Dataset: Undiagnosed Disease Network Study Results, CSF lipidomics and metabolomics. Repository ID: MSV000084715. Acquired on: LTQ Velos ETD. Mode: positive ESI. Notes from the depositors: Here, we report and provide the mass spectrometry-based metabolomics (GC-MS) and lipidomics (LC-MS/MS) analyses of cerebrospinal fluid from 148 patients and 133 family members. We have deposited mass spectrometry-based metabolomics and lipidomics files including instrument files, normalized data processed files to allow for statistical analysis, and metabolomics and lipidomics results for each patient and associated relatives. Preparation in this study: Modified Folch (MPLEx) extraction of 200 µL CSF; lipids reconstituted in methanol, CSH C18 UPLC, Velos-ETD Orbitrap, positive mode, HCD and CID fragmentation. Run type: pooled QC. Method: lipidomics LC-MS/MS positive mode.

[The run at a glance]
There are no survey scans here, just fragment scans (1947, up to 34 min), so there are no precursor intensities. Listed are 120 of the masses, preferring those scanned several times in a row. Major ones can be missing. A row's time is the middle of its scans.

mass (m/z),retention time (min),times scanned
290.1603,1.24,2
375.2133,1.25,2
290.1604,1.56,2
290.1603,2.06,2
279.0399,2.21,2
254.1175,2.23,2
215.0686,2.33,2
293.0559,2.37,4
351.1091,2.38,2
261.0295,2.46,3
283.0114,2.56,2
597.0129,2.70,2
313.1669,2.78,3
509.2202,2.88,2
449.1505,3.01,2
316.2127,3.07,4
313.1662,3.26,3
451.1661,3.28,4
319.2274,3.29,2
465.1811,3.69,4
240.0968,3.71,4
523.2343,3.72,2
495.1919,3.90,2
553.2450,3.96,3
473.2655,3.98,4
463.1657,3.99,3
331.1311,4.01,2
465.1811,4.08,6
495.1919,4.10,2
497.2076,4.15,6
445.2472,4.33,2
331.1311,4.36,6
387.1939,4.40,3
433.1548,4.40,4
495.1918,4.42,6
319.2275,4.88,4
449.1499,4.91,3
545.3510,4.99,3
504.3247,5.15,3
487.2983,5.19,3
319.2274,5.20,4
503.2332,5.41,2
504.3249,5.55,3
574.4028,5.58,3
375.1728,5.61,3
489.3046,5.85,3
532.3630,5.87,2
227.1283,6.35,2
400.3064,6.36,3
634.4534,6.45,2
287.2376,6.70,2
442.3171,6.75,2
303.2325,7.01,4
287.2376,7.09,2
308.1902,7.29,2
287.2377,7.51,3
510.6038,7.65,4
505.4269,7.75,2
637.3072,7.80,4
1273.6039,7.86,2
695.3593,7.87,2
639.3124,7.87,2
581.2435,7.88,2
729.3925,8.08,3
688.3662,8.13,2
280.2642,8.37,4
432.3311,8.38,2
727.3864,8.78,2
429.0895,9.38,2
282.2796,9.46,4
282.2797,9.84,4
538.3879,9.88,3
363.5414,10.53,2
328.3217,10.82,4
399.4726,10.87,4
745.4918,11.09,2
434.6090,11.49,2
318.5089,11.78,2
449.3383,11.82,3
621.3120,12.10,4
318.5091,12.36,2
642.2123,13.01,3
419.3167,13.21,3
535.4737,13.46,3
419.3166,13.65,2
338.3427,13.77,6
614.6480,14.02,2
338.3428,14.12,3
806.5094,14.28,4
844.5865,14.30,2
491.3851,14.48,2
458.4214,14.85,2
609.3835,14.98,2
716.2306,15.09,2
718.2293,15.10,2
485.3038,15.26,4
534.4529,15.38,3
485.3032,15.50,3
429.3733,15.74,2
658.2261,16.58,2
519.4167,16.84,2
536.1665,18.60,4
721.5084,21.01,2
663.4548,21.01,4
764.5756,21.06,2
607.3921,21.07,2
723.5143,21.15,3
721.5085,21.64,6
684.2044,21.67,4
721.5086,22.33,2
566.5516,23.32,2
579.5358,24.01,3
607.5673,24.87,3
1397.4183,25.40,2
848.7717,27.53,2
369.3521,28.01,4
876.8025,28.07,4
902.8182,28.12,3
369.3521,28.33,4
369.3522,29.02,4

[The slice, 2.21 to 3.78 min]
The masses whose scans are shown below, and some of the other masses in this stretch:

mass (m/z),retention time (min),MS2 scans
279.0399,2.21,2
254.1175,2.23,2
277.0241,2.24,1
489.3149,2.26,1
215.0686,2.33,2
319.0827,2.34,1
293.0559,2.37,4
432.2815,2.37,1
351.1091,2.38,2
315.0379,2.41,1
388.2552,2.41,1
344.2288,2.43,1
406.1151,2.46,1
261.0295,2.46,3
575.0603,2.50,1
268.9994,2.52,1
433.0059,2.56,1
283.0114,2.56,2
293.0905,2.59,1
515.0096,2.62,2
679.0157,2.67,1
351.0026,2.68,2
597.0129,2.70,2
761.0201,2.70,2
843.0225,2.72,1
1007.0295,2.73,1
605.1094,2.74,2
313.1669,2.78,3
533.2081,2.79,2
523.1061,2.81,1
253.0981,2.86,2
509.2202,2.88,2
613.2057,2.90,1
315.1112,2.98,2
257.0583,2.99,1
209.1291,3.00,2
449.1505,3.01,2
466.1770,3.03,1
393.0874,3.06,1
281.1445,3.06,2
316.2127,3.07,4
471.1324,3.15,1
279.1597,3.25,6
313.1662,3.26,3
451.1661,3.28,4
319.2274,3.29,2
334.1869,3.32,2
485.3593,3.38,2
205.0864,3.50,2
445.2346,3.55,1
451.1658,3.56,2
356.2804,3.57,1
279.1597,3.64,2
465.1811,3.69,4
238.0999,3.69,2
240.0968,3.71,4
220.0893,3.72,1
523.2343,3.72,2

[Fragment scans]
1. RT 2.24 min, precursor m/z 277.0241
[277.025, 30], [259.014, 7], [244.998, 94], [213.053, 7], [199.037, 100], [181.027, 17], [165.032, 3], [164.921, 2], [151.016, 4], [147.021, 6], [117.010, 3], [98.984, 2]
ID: Probably not a sample metabolite as such: iron adduct ion, FeC8H15NO6+.

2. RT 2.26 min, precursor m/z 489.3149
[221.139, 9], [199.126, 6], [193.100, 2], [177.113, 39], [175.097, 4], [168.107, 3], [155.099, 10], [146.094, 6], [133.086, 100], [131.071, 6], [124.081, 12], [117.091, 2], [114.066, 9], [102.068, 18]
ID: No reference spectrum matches. No confident formula. Small ions: 133.086 C6H13O3+, 131.071 C6H11O3+, 114.066 C4H8N3O+. Often a marker: 133.086 (polyethylene glycol unit); isomers are possible.

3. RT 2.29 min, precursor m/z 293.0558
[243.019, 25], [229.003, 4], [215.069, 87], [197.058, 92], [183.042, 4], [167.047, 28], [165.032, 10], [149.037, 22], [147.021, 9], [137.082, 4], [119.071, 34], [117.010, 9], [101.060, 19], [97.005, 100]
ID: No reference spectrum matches. Ranked ion formulas (unconfirmed): C7H19O8P2+, score 0.15. Small ions: 119.071 C5H11O3+, 101.060 C5H9O2+.

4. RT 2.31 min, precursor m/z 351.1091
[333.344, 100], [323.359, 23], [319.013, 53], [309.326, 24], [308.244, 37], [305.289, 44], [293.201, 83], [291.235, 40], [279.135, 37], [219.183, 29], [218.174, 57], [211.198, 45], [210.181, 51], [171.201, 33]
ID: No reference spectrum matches. No confident formula.

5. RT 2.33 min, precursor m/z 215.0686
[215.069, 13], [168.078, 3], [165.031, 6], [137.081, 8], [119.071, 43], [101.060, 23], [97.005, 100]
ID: Ion formula probably C6H16O6P+. Likely class: Organic phosphonic acids and derivatives.
Fragment ions:
  97.005: CH6O3P+
  101.060: C5H9O2+
  119.071: C5H11O3+ (loss of CH5O3P)
  165.031: C5H10O4P+
  215.069: precursor

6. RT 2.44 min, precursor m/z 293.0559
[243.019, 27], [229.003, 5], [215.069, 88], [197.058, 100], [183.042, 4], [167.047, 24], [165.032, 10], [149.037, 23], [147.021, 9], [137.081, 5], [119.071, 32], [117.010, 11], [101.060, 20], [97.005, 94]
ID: Ion formula probably C7H19O8P2+. This ion alone may not settle the call.
Fragment ions:
  97.005: CH6O3P+
  101.060: C5H9O2+
  119.071: C5H11O3+
  137.081: C5H13O4+
  147.021: C5H8O3P+
  149.037: C5H10O3P+
  165.032: C5H10O4P+
  167.047: C5H12O4P+
  183.042: C5H12O5P+
  197.058: C6H14O5P+ (loss of CH5O3P)
  229.003: C5H11O6P2+
  243.019: C6H13O6P2+

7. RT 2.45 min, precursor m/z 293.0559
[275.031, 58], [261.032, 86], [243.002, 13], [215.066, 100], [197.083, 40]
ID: Ion formula probably C7H19O8P2+. This ion alone may not settle the call. Some main peaks are unassigned, so the spectrum may be mixed.

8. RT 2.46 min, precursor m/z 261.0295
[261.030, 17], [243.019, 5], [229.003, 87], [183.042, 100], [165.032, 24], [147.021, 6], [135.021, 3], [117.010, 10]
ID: Reads as metal adduct ion.

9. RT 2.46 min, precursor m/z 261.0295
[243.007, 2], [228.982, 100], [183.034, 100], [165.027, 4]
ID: Reads as metal adduct ion. This scan alone may not settle the call.

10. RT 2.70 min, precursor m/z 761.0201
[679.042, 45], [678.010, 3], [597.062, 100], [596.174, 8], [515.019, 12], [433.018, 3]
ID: Probably not a sample metabolite as such: salt cluster ion, C18H27O18Na10+. This scan alone may not settle the call.

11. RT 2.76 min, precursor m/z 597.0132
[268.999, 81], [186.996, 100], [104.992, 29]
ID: Probably not a sample metabolite as such: salt cluster ion, C14H21O14Na8+.

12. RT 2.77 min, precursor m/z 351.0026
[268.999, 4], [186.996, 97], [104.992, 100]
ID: Probably not a sample metabolite as such: salt cluster ion, C8H12O8Na5+.

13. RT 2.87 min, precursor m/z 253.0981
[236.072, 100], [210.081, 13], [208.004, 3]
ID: C15H13N2O2+; most likely C15H12N2O2 as [M+H]+. No structure assigned. Likely class: Benzazepines. This scan alone may not settle the call.
Fragment ions:
  236.072: C15H10NO2+ (loss of NH3)

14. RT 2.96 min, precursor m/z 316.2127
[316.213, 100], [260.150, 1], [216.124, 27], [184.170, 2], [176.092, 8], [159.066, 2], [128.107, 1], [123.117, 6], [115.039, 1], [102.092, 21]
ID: Tentatively COC(=O)CCC(=O)OCCN1C(C)(C)CC(O)CC1(C)C (C16H29NO5, [M+H]+). Likely class: Fatty Acyls.
Structure candidates for C16H29NO5 [M+H]+, most likely first:
  COC(=O)CCC(=O)OCCN1C(C)(C)CC(O)CC1(C)C: 0.62
  C=C(CC(=O)OC)OOCCN1C(C)(C)CC(O)CC1(C)C: 0.07
  COC(=O)CCC(=O)OCCN1C(C)(C)CCC(O)C1(C)C: 0.05
  not listed: 0.26
Fragment ions:
  102.092: C5H12NO+
  115.039: C5H7O3+
  123.117: C9H15+
  159.066: C7H11O4+
  176.092: C7H14NO4+
  184.170: C11H22NO+
  216.124: C10H18NO4+
  316.213: precursor

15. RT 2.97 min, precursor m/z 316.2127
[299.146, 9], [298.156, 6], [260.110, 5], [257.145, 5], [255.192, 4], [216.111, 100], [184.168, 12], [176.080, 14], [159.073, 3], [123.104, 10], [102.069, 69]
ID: The ion is C16H30NO5+. This scan alone may not settle the call.

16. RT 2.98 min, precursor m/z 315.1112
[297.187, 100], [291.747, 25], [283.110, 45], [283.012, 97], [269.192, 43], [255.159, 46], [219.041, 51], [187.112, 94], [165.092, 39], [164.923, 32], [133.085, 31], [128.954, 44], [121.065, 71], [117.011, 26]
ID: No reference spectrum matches. No confident formula. Small ions: 121.065 C8H9O+.

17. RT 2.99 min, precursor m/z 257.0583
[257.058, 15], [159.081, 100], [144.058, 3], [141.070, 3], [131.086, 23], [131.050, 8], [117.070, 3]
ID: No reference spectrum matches. Ranked ion formulas (unconfirmed): C11H14O5P+, score 0.25; C12H14ClO4+, score 0.13. Precursor loses H3PO4 to 159.081. Small ions: 131.086 C10H11+.

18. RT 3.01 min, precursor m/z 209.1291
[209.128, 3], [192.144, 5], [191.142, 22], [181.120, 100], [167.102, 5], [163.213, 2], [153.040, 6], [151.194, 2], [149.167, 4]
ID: The ion is C11H17N2O2+. This scan alone may not settle the call. Some main peaks are unassigned, so the spectrum may be mixed.

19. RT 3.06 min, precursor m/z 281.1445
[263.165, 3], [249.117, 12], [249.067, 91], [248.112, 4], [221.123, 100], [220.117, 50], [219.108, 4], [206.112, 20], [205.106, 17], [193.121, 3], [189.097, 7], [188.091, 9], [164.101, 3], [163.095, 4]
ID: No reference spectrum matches. No confident formula. Precursor loses CH4O to 249.117, C2H4O2 to 221.123, C2H5NO2 to 206.112.

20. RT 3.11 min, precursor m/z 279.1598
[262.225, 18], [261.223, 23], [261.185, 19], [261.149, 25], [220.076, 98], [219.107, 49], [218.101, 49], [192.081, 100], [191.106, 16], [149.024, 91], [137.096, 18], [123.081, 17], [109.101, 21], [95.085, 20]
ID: The ion is C16H23O4+.

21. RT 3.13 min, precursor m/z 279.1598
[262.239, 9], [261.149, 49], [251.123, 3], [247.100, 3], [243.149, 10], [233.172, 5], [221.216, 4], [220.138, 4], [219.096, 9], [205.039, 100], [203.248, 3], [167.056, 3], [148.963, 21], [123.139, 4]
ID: Ion formula probably C16H23O4+. Some main peaks are unassigned, so the spectrum may be mixed.

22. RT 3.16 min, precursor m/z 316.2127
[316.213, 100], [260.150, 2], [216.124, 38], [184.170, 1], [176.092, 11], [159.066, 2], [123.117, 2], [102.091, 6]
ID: Tentatively COC(=O)CCC(=O)OCCN1C(C)(C)CC(O)CC1(C)C (C16H29NO5, [M+H]+).
Structure candidates for C16H29NO5 [M+H]+, most likely first:
  COC(=O)CCC(=O)OCCN1C(C)(C)CC(O)CC1(C)C: 0.64
  C=C(CC(=O)OC)OOCCN1C(C)(C)CC(O)CC1(C)C: 0.06
  COC(=O)CCC(=O)OCCN1C(C)(C)CCC(O)C1(C)C: 0.03
  not listed: 0.27
Fragment ions:
  102.091: C5H12NO+
  123.117: C9H15+
  159.066: C7H11O4+
  176.092: C7H14NO4+
  216.124: C10H18NO4+
  260.150: C12H22NO5+ (loss of C4H8)
  316.213: precursor

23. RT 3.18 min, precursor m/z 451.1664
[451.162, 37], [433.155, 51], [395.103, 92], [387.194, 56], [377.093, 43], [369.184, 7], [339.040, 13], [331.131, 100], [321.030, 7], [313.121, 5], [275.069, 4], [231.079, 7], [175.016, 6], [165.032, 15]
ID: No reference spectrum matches. No confident formula. Precursor loses H2O to 433.155, C4H8 to 395.103.

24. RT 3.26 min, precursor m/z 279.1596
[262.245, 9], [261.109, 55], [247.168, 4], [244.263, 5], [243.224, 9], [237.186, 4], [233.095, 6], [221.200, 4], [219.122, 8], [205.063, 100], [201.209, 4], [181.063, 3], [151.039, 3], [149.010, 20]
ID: The ion is C16H23O4+. This scan alone may not settle the call. Some main peaks are unassigned, so the spectrum may be mixed.

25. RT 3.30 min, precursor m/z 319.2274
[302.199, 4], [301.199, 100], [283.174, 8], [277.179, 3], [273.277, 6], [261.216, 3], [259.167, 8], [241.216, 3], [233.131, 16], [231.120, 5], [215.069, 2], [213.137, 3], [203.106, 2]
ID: The ion is C20H31O3+. This scan alone may not settle the call. Some main peaks are unassigned, so the spectrum may be mixed.

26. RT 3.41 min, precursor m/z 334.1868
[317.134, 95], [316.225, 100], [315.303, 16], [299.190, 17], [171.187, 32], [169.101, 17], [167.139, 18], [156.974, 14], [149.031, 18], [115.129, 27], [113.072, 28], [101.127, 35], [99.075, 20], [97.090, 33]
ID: The ion is C15H28NO7+. This scan alone may not settle the call.

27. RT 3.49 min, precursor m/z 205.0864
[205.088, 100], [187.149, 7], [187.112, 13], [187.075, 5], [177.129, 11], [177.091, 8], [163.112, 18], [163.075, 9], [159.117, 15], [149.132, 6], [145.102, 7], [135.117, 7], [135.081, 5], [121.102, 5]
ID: Ion formula probably C12H13O3+. This scan alone may not settle the call.

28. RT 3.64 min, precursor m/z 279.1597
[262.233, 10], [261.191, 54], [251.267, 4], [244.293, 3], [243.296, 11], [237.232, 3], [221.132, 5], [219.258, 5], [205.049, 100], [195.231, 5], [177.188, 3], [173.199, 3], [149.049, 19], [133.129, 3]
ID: The ion is C16H23O4+. This scan alone may not settle the call. Some main peaks are unassigned, so the spectrum may be mixed.

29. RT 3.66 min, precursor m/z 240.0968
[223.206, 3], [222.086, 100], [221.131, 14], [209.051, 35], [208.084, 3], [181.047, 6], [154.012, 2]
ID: Ion formula probably C13H17ClNO+. What was isolated is the M+2 isotope of that ion.

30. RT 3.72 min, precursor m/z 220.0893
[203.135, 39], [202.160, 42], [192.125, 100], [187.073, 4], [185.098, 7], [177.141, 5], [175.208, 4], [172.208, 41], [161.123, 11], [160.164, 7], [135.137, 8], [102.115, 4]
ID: The ion is C13H15ClN+. This ion alone may not settle the call.

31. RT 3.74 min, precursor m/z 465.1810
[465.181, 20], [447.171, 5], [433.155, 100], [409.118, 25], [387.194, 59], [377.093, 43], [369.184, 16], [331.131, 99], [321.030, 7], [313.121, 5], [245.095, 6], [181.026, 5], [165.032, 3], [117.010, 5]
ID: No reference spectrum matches. Ranked ion formulas (unconfirmed): C20H35O8P2+, score 0.81. Top candidate: [M+H]+ of C20H34O8P2. If C20H35O8P2+: assigned ions: 447.171 C20H33O7P2+, 433.155 C19H31O7P2+, 409.118 C16H27O8P2+, 377.093 C15H23O7P2+, 369.184 C19H30O5P+, 321.030 C11H15O7P2+, 313.121 C15H22O5P+, 245.095 C11H18O4P+, 181.026 C5H10O5P+. Precursor loses CH4O to 433.155, C4H8 to 409.118.

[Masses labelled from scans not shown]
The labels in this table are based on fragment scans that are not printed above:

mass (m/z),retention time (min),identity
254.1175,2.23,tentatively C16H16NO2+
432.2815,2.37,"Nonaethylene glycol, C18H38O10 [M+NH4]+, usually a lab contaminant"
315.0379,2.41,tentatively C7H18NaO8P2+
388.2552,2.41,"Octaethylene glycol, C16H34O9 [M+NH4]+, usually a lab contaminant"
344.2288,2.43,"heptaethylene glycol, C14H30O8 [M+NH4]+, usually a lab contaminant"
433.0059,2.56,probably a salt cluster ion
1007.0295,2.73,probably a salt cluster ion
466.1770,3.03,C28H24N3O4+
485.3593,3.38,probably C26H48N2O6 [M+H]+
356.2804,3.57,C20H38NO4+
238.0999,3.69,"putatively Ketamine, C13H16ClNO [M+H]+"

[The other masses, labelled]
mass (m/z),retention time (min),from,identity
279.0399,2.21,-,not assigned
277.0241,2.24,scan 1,probably an iron adduct ion
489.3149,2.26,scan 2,not assigned
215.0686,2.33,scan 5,tentatively C6H16O6P+
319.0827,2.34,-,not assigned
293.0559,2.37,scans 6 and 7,tentatively C7H19O8P2+
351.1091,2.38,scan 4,not assigned
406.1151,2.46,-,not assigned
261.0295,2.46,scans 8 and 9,probably a metal adduct ion
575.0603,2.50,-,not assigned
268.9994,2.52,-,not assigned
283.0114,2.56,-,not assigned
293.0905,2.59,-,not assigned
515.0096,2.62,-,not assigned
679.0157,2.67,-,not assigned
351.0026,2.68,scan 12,probably a salt cluster ion
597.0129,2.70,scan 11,probably a salt cluster ion
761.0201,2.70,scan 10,probably a salt cluster ion
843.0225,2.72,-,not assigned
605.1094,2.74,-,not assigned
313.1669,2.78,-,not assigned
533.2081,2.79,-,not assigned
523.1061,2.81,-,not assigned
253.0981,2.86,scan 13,probably C15H12N2O2 [M+H]+
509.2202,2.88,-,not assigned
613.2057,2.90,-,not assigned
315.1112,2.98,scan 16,not assigned
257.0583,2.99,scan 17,not assigned
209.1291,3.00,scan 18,probably C11H17N2O2+ (the spectrum may be mixed)
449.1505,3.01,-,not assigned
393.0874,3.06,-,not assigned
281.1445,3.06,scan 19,not assigned
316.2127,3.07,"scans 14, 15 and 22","tentatively COC(=O)CCC(=O)OCCN1C(C)(C)CC(O)CC1(C)C, C16H29NO5 [M+H]+, usually a lab contaminant"
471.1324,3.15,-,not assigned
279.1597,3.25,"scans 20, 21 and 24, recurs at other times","probably C16H23O4+ (perhaps background, or a peak's tail)"
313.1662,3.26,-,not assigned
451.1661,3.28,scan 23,not assigned
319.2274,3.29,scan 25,probably C20H31O3+ (the spectrum may be mixed)
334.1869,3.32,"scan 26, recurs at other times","probably C15H28NO7+ (perhaps background, or a peak's tail)"
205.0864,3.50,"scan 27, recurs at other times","tentatively C12H13O3+ (perhaps background, or a peak's tail)"
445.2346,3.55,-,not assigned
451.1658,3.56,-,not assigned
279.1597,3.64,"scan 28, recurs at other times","probably C16H23O4+ (the spectrum may be mixed) (perhaps background, or a peak's tail)"
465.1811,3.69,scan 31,not assigned
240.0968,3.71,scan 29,perhaps an isotope peak of C13H17ClNO+
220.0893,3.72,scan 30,probably C13H15ClN+
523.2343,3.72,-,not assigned